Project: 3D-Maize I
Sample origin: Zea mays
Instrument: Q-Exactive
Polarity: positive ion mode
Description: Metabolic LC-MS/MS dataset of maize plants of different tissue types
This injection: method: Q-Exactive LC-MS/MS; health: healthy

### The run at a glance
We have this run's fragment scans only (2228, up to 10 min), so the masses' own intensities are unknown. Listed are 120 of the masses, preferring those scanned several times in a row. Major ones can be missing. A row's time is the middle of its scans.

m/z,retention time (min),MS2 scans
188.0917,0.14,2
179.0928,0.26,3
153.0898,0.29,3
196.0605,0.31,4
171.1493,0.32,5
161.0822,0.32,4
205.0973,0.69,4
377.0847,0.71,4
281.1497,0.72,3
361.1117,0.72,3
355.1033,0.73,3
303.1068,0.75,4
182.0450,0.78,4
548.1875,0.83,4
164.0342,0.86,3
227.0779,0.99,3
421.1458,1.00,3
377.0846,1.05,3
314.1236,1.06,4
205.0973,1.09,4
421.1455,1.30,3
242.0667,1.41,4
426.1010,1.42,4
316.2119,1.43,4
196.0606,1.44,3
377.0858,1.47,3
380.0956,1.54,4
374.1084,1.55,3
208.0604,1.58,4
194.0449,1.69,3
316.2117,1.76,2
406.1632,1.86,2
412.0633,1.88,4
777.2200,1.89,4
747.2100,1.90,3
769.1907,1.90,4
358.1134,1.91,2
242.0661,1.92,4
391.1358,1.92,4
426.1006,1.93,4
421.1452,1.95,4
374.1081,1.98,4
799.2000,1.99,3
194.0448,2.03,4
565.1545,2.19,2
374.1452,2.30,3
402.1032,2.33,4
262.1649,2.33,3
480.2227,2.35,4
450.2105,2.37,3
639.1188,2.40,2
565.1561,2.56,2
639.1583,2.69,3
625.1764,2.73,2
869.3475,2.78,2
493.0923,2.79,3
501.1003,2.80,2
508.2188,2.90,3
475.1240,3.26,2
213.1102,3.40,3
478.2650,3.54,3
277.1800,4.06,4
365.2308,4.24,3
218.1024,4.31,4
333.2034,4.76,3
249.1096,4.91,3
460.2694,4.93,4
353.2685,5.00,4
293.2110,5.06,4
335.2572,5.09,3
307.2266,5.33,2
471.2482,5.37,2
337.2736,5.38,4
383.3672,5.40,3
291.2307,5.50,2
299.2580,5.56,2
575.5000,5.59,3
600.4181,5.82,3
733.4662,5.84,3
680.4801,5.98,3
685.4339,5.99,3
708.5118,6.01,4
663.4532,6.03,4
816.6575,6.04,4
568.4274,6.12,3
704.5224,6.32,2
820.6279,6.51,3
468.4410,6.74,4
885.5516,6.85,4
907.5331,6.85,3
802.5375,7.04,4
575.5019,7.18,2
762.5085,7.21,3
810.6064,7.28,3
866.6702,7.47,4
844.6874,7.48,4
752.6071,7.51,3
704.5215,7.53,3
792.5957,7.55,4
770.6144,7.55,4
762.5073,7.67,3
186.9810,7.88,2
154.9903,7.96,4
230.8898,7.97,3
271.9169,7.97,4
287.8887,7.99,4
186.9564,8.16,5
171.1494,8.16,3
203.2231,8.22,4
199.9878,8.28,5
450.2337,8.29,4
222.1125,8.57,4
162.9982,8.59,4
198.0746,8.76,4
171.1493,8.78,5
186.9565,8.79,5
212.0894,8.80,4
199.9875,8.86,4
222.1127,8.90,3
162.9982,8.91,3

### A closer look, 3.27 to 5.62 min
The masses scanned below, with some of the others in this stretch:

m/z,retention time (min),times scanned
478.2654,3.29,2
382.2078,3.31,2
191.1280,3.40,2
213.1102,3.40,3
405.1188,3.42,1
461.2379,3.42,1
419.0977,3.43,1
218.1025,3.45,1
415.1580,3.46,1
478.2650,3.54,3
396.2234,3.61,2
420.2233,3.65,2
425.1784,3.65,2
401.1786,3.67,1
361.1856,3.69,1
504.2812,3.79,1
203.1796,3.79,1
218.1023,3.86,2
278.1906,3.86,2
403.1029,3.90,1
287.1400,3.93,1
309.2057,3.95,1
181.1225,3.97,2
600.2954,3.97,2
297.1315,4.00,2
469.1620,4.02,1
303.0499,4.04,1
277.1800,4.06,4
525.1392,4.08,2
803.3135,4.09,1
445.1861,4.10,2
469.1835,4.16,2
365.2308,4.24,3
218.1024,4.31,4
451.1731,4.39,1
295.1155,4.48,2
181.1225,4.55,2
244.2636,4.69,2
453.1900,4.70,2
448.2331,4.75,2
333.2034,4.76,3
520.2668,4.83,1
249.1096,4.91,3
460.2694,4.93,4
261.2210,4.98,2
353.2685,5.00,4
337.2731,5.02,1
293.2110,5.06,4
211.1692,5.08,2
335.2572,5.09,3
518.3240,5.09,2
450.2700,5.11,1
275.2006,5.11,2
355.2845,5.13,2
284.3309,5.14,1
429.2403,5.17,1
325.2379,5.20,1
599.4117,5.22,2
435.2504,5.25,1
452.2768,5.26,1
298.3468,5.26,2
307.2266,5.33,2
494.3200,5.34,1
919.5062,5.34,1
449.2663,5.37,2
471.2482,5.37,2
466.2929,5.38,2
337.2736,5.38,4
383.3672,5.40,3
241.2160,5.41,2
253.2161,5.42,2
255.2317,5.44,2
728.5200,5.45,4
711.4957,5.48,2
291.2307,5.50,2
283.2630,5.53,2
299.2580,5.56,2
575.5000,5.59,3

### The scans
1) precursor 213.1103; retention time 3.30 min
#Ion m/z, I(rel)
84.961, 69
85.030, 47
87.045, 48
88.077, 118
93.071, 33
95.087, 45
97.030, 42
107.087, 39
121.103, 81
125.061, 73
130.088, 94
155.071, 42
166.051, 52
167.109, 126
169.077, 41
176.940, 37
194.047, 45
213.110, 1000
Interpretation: Best ion formula, uncertain: C9H18NaO4+. Another ion of the same compound would help confirm this.

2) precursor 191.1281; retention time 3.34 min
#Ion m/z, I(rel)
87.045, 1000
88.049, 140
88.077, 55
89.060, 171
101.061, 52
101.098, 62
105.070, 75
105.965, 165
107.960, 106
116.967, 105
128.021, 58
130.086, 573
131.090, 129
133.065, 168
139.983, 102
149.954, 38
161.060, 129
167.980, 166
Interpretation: Ion C9H19O4+, likely [M+H]+ of C9H18O4; structure open. Some main peaks are unassigned, so the spectrum may be mixed.

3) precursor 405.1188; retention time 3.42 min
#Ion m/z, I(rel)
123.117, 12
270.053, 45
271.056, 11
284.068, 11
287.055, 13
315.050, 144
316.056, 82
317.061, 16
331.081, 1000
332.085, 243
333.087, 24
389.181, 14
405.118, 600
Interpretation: Ion C20H21O9+, likely [M+H]+ of C20H20O9; structure open. (p = 0.91). Likely class: Flavonoids.
Peak assignments: 315.050 = C16H11O7+ (C4H10O2 lost); 331.081 = C17H15O7+ (C3H6O2 lost); 405.118 = precursor

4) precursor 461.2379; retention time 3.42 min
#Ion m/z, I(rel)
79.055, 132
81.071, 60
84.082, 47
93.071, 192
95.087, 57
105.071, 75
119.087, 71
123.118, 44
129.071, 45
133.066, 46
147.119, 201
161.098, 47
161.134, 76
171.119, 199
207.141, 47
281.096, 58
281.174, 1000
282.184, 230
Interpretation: Best ion formula, uncertain: C22H37O10+. Another ion of the same compound would help confirm this. (p = 0.82).
Peak assignments: 79.055 = C6H7+; 105.071 = C8H9+; 123.118 = C9H15+; 129.071 = C10H9+; 133.066 = C9H9O+; 281.174 = C16H25O4+ (C6H12O6 lost); 282.184 = C16H26O4+•

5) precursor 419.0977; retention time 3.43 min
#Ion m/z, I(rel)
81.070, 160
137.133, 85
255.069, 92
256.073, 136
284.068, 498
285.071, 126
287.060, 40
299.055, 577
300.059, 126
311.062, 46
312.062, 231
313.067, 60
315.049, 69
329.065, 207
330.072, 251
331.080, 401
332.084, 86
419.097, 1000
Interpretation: Composition C20H19O10+; not identified further. (p = 0.95).
Peak assignments: 81.070 = C6H9+; 256.073 = C15H12O4+•; 284.068 = C16H12O5+•; 299.055 = C16H11O6+ (C4H8O4 lost); 312.062 = C17H12O6+•; 315.049 = C16H11O7+ (C4H8O3 lost); 329.065 = C17H13O7+ (C3H6O3 lost); 419.097 = precursor

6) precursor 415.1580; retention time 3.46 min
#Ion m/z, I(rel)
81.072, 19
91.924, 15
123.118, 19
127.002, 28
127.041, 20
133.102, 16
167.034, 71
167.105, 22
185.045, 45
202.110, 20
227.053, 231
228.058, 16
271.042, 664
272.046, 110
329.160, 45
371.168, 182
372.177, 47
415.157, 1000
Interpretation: Ion C17H28NaO10+, likely [M+Na]+ of C17H28O10; structure open. (p = 0.93).
Possible structures for C17H28O10 [M+Na]+ (probability): CCCCCCCC(=O)OC1OC(COC(=O)CC(=O)O)C(O)C(O)C1O (in silico) (0.19); something else (0.81)
Peak assignments: 127.002 = C5H3O4+; 167.034 = C8H7O4+; 185.045 = C8H9O5+; 227.053 = C8H12NaO6+ (C9H16O4 lost); 271.042 = C9H12NaO8+ (C8H16O2 lost); 329.160 = C16H25O7+ (CH3NaO3 lost); 371.168 = C16H28NaO8+ (CO2 lost); 415.157 = precursor

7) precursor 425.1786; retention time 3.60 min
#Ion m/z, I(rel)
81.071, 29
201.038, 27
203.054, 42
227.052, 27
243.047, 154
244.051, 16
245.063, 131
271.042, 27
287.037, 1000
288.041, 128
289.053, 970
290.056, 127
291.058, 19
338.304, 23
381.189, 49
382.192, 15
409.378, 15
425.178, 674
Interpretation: Ion C19H30NaO9+, likely [M+Na]+ of C19H30O9; structure open. (p = 0.97).
Possible structures for C19H30O9 [M+Na]+ (probability): C=CC(C)(CCC=C(C)C)OC1OC(COC(=O)CC(=O)O)C(O)C(O)C1O (0.49); CC(C)=CCCC(C)=CCOC1OC(COC(=O)CC(=O)O)C(O)C(O)C1O (0.18); something else (0.33)
Peak assignments: 203.054 = C6H12NaO6+; 243.047 = C8H12NaO7+ (C11H18O2 lost); 245.063 = C8H14NaO7+ (C11H16O2 lost); 287.037 = C9H12NaO9+ (C10H18 lost); 289.053 = C9H14NaO9+ (C10H16 lost); 381.189 = C18H30NaO7+ (CO2 lost); 425.178 = precursor

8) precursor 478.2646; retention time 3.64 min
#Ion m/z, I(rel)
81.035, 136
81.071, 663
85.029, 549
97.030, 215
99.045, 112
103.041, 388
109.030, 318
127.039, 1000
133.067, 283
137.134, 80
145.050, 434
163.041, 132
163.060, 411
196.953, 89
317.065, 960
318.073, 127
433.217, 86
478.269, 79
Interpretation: Ion C22H40NO10+, likely [M+NH4]+ of C22H36O10; structure open. (p = 0.99).
Possible structures for C22H36O10 [M+NH4]+ (probability): C=CC(C)(CCC=C(C)C)OC1OC(COC(=O)CC(C)(O)CC(=O)O)C(O)C(O)C1O (0.20); something else (0.80)
Peak assignments: 81.071 = C6H9+; 85.029 = C4H5O2+; 99.045 = C5H7O2+; 127.039 = C6H7O3+; 145.050 = C6H9O4+; 163.060 = C6H11O5+; 478.269 = precursor

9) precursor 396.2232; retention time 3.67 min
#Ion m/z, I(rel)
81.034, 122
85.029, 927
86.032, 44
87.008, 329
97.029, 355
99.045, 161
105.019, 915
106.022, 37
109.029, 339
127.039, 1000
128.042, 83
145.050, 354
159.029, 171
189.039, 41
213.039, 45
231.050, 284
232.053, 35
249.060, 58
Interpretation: Ion C17H34NO9+, likely [M+NH4]+ of C17H30O9; structure open. (p = 1.00). Likely class: Fatty Acyls.
Possible structures for C17H30O9 [M+NH4]+ (probability): CCCCCCCCOC1OC(COC(=O)CC(=O)O)C(O)C(O)C1O (in silico) (0.17); something else (0.83)
Peak assignments: 81.034 = C5H5O+; 85.029 = C4H5O2+; 87.008 = C3H3O3+; 97.029 = C5H5O2+; 99.045 = C5H7O2+; 105.019 = C3H5O4+; 109.029 = C6H5O2+; 127.039 = C6H7O3+; 145.050 = C6H9O4+; 159.029 = C6H7O5+; 189.039 = C7H9O6+; 213.039 = C9H9O6+

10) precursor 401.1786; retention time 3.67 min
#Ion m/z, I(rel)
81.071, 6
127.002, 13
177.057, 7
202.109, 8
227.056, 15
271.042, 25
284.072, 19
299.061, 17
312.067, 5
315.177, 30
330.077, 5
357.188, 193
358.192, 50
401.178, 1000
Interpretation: Elutes with scan 9, and together they fit one molecule, C17H30O9, as [M+NH4]+ there and [M+Na]+ here. That would make the ion C17H30NaO9+.
Peak assignments: 271.042 = C9H12NaO8+ (C8H18O lost); 357.188 = C16H30NaO7+ (CO2 lost); 401.178 = precursor

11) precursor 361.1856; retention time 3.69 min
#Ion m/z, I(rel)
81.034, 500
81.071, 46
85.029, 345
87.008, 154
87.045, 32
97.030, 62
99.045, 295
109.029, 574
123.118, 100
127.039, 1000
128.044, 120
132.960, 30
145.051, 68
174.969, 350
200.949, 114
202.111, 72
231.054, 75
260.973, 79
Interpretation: Elutes with scan 9, and the two masses fit one molecule, C17H30O9, as [M+NH4]+ there and [M+H-H2O]+ here. That would make the ion C17H29O8+.
Peak assignments: 81.034 = C5H5O+; 81.071 = C6H9+; 85.029 = C4H5O2+; 87.008 = C3H3O3+; 99.045 = C5H7O2+; 109.029 = C6H5O2+; 127.039 = C6H7O3+

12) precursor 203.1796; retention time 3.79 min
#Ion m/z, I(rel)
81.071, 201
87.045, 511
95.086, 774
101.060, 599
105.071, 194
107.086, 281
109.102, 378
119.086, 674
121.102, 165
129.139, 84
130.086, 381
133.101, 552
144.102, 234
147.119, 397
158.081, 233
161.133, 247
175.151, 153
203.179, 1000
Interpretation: Composition C15H23+; not identified further. (p = 0.99).
Peak assignments: 81.071 = C6H9+ (C9H14 lost); 95.086 = C7H11+ (C8H12 lost); 107.086 = C8H11+ (C7H12 lost); 109.102 = C8H13+ (C7H10 lost); 119.086 = C9H11+ (C6H12 lost); 121.102 = C9H13+ (C6H10 lost); 133.101 = C10H13+ (C5H10 lost); 161.133 = C12H17+ (C3H6 lost); 203.179 = precursor

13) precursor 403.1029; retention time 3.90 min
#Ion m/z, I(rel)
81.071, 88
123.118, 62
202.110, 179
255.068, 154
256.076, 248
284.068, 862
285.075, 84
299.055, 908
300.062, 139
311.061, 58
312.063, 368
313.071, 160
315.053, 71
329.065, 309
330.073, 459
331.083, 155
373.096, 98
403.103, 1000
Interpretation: Ion C20H19O9+, likely [M+H]+ of C20H18O9; structure open. (p = 0.97). Likely class: Flavonoids.
Peak assignments: 284.068 = C16H12O5+•; 299.055 = C16H11O6+ (C4H8O3 lost); 312.063 = C17H12O6+•; 313.071 = C17H13O6+ (C3H6O3 lost); 330.073 = C17H14O7+•; 331.083 = C17H15O7+ (C3H4O2 lost); 403.103 = precursor

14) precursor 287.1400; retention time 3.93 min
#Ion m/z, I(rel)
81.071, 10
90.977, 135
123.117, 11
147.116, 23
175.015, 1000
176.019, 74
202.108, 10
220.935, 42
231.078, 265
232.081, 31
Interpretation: Best ion formula, uncertain: C14H24O4P+. (p = 0.64).
Possible structures for C14H23O4P [M+H]+ (probability): dibutyl phenyl phosphate, CCCCOP(=O)(OCCCC)Oc1ccccc1 (0.38); something else (0.62)
Peak assignments: 175.015 = C6H8O4P+ (C8H16 lost); 231.078 = C10H16O4P+ (C4H8 lost)

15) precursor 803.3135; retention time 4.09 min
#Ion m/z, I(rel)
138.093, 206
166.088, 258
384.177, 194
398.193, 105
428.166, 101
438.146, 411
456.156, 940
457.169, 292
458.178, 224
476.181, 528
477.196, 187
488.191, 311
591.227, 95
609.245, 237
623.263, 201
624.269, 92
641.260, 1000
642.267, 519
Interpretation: Ion C41H47N4O13+, likely [M+H]+ of C41H46N4O13; structure open. (p = 0.96). Likely class: Tetrapyrroles and derivatives.
Peak assignments: 384.177 = C17H26N3O7+; 398.193 = C18H28N3O7+; 438.146 = C26H20N3O4+; 456.156 = C26H22N3O5+; 476.181 = C26H26N3O6+; 609.245 = C32H37N2O10+ (C9H10N2O3 lost); 642.267 = C32H40N3O11+ (C9H7NO2 lost)

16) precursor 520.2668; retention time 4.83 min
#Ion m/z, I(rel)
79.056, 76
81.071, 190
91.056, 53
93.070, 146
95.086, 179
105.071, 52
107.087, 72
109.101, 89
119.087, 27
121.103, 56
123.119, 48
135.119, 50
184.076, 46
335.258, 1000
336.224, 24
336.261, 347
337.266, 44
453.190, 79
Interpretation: Composition C24H43NO9P+; not identified further. (p = 0.98). Likely class: Glycerophospholipids.
Peak assignments: 81.071 = C6H9+; 93.070 = C7H9+; 95.086 = C7H11+; 109.101 = C8H13+; 184.076 = C12H10NO+; 335.258 = C21H35O3+ (C3H8NO6P lost)

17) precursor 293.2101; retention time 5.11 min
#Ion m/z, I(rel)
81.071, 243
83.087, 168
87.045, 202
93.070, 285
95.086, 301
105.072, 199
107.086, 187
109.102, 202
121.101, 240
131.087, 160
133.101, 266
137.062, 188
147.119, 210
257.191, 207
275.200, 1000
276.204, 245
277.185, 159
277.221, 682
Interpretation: Precursor loses H2O to 275.200. Small ions: 133.101 C10H13+, 121.101 C9H13+, 109.102 C8H13+, 107.086 C8H11+, 95.086 C7H11+, 93.070 C7H9+, 87.045 C4H7O2+.

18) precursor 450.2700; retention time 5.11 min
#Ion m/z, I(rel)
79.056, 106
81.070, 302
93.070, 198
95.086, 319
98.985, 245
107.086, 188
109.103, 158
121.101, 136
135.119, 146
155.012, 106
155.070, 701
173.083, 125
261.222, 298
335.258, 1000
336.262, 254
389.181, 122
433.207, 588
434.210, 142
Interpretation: Small ions: 121.101 C9H13+, 107.086 C8H11+, 95.086 C7H11+, 93.070 C7H9+, 81.070 C6H9+.

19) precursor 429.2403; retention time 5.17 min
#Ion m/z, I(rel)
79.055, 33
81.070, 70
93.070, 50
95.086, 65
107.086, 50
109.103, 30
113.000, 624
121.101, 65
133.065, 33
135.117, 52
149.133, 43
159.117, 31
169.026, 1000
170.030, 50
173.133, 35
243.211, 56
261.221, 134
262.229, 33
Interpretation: Composition C22H38O6P+; not identified further. Another ion of the same compound would help confirm this. (p = 0.96).
Peak assignments: 81.070 = C6H9+; 93.070 = C7H9+; 95.086 = C7H11+; 107.086 = C8H11+; 113.000 = CH6O4P+; 121.101 = C9H13+; 135.117 = C10H15+; 149.133 = C11H17+; 169.026 = C4H10O5P+; 243.211 = C18H27+ (C4H11O6P lost); 261.221 = C18H29O+ (C4H9O5P lost)

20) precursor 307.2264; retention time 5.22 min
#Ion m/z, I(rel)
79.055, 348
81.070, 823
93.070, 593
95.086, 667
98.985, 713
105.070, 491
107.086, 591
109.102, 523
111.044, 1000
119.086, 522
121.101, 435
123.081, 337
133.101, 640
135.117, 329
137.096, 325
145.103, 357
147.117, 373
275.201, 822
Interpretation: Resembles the [M+H-H2O]+ spectrum of FA 18:3;O2 (m/z 293.2111); the precursor differs by +CH2. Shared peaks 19, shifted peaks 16. That gives C19H31O3+. The formula is firmer than the structure.
Peak assignments: 79.055 = C6H7+; 81.070 = C6H9+; 93.070 = C7H9+; 95.086 = C7H11+; 105.070 = C8H9+; 107.086 = C8H11+; 109.102 = C8H13+ (C11H18O3 lost); 119.086 = C9H11+ (C10H20O3 lost); 121.101 = C9H13+ (C10H18O3 lost); 123.081 = C8H11O+ (C11H20O2 lost); 133.101 = C10H13+ (C9H18O3 lost); 135.117 = C10H15+ (C9H16O3 lost); 137.096 = C9H13O+ (C10H18O2 lost); 147.117 = C11H15+ (C8H16O3 lost); 275.201 = C18H27O2+ (CH4O lost)

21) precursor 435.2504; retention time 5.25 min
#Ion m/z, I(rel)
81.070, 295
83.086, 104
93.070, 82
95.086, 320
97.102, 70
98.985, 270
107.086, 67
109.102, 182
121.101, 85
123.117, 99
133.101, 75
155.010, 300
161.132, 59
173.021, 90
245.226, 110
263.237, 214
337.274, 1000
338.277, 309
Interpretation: Tentatively the lipid LPA 18:2 (C21H39O7P, [M+H]+). (p = 0.57).
Peak assignments: 81.070 = C6H9+; 83.086 = C6H11+; 93.070 = C7H9+; 95.086 = C7H11+; 97.102 = C7H13+; 98.985 = H4O4P+; 107.086 = C8H11+; 109.102 = C8H13+; 121.101 = C9H13+; 123.117 = C9H15+; 133.101 = C10H13+; 155.010 = C3H8O5P+; 161.132 = C12H17+; 173.021 = C3H10O6P+; 245.226 = C18H29+; 263.237 = C18H31O+ (C3H9O6P lost); 337.274 = C21H37O3+ (H3PO4 lost)

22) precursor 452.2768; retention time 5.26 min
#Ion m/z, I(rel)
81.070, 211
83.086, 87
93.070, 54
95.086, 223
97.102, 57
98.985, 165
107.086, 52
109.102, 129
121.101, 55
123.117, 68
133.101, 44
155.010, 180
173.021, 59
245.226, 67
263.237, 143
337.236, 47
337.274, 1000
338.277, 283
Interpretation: Elutes with scan 21, and the two masses fit one molecule, C21H39O7P, as [M+H]+ there and [M+NH4]+ here. The ion is then C21H43NO7P+.
Peak assignments: 81.070 = C6H9+; 83.086 = C6H11+; 93.070 = C7H9+; 95.086 = C7H11+; 97.102 = C7H13+; 98.985 = H4O4P+; 107.086 = C8H11+; 109.102 = C8H13+; 121.101 = C9H13+; 123.117 = C9H15+; 133.101 = C10H13+; 155.010 = C3H8O5P+; 173.021 = C3H10O6P+; 245.226 = C18H29+; 263.237 = C18H31O+

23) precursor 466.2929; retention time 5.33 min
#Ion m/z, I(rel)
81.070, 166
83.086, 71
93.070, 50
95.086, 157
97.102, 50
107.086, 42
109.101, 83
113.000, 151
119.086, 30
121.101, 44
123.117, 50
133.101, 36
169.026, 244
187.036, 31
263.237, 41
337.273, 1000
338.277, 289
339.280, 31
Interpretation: Tentatively CCCCCC=CCC=CCCCCCCCC(=O)OCC(O)COP(=O)(O)OC or a related isomer (C22H41O7P, [M+NH4]+). (p = 0.52). Likely class: Glycerophospholipids.
Peak assignments: 81.070 = C6H9+; 83.086 = C6H11+; 93.070 = C7H9+; 95.086 = C7H11+; 97.102 = C7H13+; 107.086 = C8H11+; 109.101 = C8H13+; 113.000 = CH6O4P+; 121.101 = C9H13+; 123.117 = C9H15+; 169.026 = C4H10O5P+; 263.237 = C18H31O+; 337.273 = C21H37O3+

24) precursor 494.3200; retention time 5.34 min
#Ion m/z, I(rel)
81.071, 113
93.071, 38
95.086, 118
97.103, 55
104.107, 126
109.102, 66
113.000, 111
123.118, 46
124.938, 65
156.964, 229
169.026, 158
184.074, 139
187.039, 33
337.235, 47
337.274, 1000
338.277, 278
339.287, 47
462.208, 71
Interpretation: Small ions: 109.102 C8H13+, 104.107 C5H14NO+, 95.086 C7H11+, 81.071 C6H9+.

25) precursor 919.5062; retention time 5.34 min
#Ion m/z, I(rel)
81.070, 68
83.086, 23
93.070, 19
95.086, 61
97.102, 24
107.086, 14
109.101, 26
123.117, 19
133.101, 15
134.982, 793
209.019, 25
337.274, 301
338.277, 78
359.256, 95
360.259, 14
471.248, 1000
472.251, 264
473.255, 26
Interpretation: Appears at about the same time as scan 23, and together they fit one molecule, C22H41O7P, as [M+NH4]+ there and [2M+Na]+ here. The ion is then C44H82NaO14P2+.
Peak assignments: 81.070 = C6H9+; 95.086 = C7H11+; 134.982 = CH5NaO4P+; 337.274 = C21H37O3+; 359.256 = C21H36NaO3+; 471.248 = C22H41NaO7P+

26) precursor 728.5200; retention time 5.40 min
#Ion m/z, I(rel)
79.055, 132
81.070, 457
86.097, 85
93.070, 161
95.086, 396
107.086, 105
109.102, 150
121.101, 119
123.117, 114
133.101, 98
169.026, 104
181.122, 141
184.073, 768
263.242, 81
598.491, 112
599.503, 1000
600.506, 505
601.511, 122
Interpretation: Best ion formula, uncertain: C40H75NO8P+. (p = 0.79).
Peak assignments: 79.055 = C6H7+; 81.070 = C6H9+; 86.097 = C5H12N+; 93.070 = C7H9+; 95.086 = C7H11+; 107.086 = C8H11+; 109.102 = C8H13+; 121.101 = C9H13+; 123.117 = C9H15+; 133.101 = C10H13+; 169.026 = C4H10O5P+; 181.122 = C11H17O2+; 184.073 = C5H15NO4P+; 599.503 = C39H67O4+

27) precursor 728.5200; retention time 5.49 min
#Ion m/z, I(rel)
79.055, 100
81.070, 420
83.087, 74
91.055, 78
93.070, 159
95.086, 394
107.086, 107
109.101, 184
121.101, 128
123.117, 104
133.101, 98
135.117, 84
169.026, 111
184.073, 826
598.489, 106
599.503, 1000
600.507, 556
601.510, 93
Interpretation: Best ion formula, uncertain: C40H75NO8P+. (p = 0.79).
Peak assignments: 79.055 = C6H7+; 81.070 = C6H9+; 91.055 = C7H7+; 93.070 = C7H9+; 95.086 = C7H11+; 107.086 = C8H11+; 109.101 = C8H13+; 121.101 = C9H13+; 123.117 = C9H15+; 133.101 = C10H13+; 135.117 = C10H15+; 169.026 = C4H10O5P+; 184.073 = C5H15NO4P+; 599.503 = C39H67O4+

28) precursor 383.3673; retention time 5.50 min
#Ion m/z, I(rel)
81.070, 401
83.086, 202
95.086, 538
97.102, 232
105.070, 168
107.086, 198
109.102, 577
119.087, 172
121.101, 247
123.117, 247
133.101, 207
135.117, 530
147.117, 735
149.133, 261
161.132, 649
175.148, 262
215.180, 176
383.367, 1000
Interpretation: Composition C28H47+; not identified further. (p = 1.00). Likely class: Steroids and steroid derivatives.
Possible structures (probability): Campesterol, CC(C)C(C)CCC(C)C1CCC2C3CC=C4CC(O)CCC4(C)C3CCC12C as [M+H-H2O]+ (0.26); 6alpha-hydroxycampestanol, CC(C)C(C)CCC(C)C1CCC2C3CC(O)C4CC(O)CCC4(C)C3CCC12C as [M+H-2H2O]+ (0.04); something else (0.70)
Peak assignments: 81.070 = C6H9+; 83.086 = C6H11+; 95.086 = C7H11+; 97.102 = C7H13+; 105.070 = C8H9+; 107.086 = C8H11+; 109.102 = C8H13+; 121.101 = C9H13+; 123.117 = C9H15+; 133.101 = C10H13+; 135.117 = C10H15+; 147.117 = C11H15+; 149.133 = C11H17+; 161.132 = C12H17+; 175.148 = C13H19+; 215.180 = C16H23+ (C12H24 lost); 383.367 = precursor

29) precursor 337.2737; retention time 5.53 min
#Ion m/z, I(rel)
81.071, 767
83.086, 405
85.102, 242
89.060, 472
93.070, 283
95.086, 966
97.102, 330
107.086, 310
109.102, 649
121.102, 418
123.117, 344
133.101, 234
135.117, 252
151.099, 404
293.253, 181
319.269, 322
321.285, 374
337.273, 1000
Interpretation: Composition C21H37O3+; not identified further. (p = 1.00).
Peak assignments: 81.071 = C6H9+; 83.086 = C6H11+; 85.102 = C6H13+; 93.070 = C7H9+; 95.086 = C7H11+; 97.102 = C7H13+; 107.086 = C8H11+; 109.102 = C8H13+; 121.102 = C9H13+; 123.117 = C9H15+; 133.101 = C10H13+; 135.117 = C10H15+; 337.273 = precursor

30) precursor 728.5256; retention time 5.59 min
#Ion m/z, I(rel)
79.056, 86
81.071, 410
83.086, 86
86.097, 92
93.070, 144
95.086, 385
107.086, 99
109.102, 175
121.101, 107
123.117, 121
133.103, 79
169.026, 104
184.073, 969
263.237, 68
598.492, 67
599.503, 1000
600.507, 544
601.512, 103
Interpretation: Level 3: PC 32:3 | C40H74NO8P | [M+H]+. Sum composition; the individual chains are not resolved.
Peak assignments: 81.071 = C6H9+; 83.086 = C6H11+; 86.097 = C5H12N+; 93.070 = C7H9+; 95.086 = C7H11+; 107.086 = C8H11+; 109.102 = C8H13+; 121.101 = C9H13+; 123.117 = C9H15+; 169.026 = C4H10O5P+; 184.073 = C5H15NO4P+; 263.237 = C18H31O+; 599.503 = C39H67O4+

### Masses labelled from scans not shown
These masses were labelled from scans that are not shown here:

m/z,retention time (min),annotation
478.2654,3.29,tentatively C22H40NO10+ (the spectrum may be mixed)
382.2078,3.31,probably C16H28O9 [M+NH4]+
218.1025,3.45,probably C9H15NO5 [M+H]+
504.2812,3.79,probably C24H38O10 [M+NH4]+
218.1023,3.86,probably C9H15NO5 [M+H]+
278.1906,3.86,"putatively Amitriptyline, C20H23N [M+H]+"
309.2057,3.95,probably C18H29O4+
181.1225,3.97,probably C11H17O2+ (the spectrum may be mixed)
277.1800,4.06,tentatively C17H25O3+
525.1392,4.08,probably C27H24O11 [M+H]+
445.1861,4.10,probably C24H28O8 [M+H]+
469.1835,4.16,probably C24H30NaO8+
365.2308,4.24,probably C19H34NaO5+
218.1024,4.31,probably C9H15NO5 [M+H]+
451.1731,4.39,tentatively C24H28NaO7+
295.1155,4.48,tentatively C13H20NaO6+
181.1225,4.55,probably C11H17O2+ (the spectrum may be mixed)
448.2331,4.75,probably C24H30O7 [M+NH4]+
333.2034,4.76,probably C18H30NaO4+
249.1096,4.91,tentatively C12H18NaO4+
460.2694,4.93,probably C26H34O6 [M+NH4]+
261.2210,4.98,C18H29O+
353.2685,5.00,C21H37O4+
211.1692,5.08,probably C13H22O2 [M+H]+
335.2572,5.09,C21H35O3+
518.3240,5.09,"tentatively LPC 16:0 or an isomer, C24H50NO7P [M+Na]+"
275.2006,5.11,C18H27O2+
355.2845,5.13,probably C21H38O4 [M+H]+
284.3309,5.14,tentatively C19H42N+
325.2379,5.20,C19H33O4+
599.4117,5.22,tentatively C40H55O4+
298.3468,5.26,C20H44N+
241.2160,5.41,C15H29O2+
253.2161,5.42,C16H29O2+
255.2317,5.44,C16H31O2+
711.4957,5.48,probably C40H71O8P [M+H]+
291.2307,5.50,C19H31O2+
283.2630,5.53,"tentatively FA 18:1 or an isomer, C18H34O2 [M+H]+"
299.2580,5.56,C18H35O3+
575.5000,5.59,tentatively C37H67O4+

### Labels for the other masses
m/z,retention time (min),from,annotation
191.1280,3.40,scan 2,probably C9H18O4 [M+H]+ (the spectrum may be mixed)
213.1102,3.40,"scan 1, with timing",probably [M+Na]+ of the molecule that gives 191.1280 (C9H18O4)
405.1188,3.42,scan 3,probably C20H20O9 [M+H]+
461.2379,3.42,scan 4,tentatively C22H37O10+
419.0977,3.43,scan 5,C20H19O10+
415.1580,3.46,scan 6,probably C17H28O10 [M+Na]+
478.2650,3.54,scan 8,probably C22H36O10 [M+NH4]+
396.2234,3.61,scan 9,probably C17H30O9 [M+NH4]+
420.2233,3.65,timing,probably [M+NH4]+ of the molecule that gives 425.1784 (C19H30O9)
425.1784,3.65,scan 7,probably C19H30O9 [M+Na]+
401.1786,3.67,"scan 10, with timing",probably [M+Na]+ of the molecule that gives 396.2234 (C17H30O9)
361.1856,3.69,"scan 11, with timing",probably [M+H-H2O]+ of the molecule that gives 396.2234 (C17H30O9)
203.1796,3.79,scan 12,C15H23+
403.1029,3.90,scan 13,probably C20H18O9 [M+H]+
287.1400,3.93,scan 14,tentatively C14H24O4P+
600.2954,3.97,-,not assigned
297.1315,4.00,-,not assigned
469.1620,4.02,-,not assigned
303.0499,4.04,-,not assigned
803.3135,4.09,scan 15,probably C41H46N4O13 [M+H]+
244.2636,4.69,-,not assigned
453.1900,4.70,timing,probably [M+Na]+ of the molecule that gives 448.2331 (C24H30O7)
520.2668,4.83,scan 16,C24H43NO9P+
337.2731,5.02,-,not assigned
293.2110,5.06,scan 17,not assigned
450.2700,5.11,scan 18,not assigned
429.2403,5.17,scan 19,probably C22H38O6P+
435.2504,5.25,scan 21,"tentatively LPA 18:2, C21H39O7P [M+H]+"
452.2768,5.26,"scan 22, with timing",probably [M+NH4]+ of the molecule that gives 435.2504 (tentatively LPA 18:2)
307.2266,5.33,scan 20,C19H31O3+
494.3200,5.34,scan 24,not assigned
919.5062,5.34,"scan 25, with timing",probably [2M+Na]+ of the molecule that gives 466.2929 (tentatively CCCCCC=CCC=CCCCCCCCC(=O)OCC(O)COP(=O)(O)OC or an isomer)
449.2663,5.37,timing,probably [M+H]+ of the molecule that gives 466.2929 (tentatively CCCCCC=CCC=CCCCCCCCC(=O)OCC(O)COP(=O)(O)OC or an isomer)
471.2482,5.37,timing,probably [M+Na]+ of the molecule that gives 466.2929 (tentatively CCCCCC=CCC=CCCCCCCCC(=O)OCC(O)COP(=O)(O)OC or an isomer)
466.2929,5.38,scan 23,"tentatively CCCCCC=CCC=CCCCCCCCC(=O)OCC(O)COP(=O)(O)OC or an isomer, C22H41O7P [M+NH4]+"
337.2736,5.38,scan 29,C21H37O3+
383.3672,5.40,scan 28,C28H47+
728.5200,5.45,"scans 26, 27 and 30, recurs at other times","PC 32:3, C40H74NO8P [M+H]+ (perhaps background, or a peak's tail)"

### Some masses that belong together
- At 3.40 min, 2 masses probably come from one molecule, C9H18O4: 191.1280 [M+H]+ and 213.1102 [M+Na]+.
- At 3.61 min, 3 masses probably come from one molecule, C17H30O9: 396.2234 [M+NH4]+, 401.1786 [M+Na]+ and 361.1856 [M+H-H2O]+.
- At 3.65 min, 2 masses probably come from one molecule, C19H30O9: 425.1784 [M+Na]+ and 420.2233 [M+NH4]+.
- At 4.75 min, 2 masses probably come from one molecule, C24H30O7: 448.2331 [M+NH4]+ and 453.1900 [M+Na]+.
- At 5.25 min, 2 masses probably come from one molecule, tentatively LPA 18:2 (C21H39O7P): 435.2504 [M+H]+ and 452.2768 [M+NH4]+.
- At 5.38 min, 4 masses probably come from one molecule, tentatively CCCCCC=CCC=CCCCCCCCC(=O)OCC(O)COP(=O)(O)OC or an isomer (C22H41O7P): 466.2929 [M+NH4]+, 449.2663 [M+H]+, 471.2482 [M+Na]+ and 919.5062 [2M+Na]+.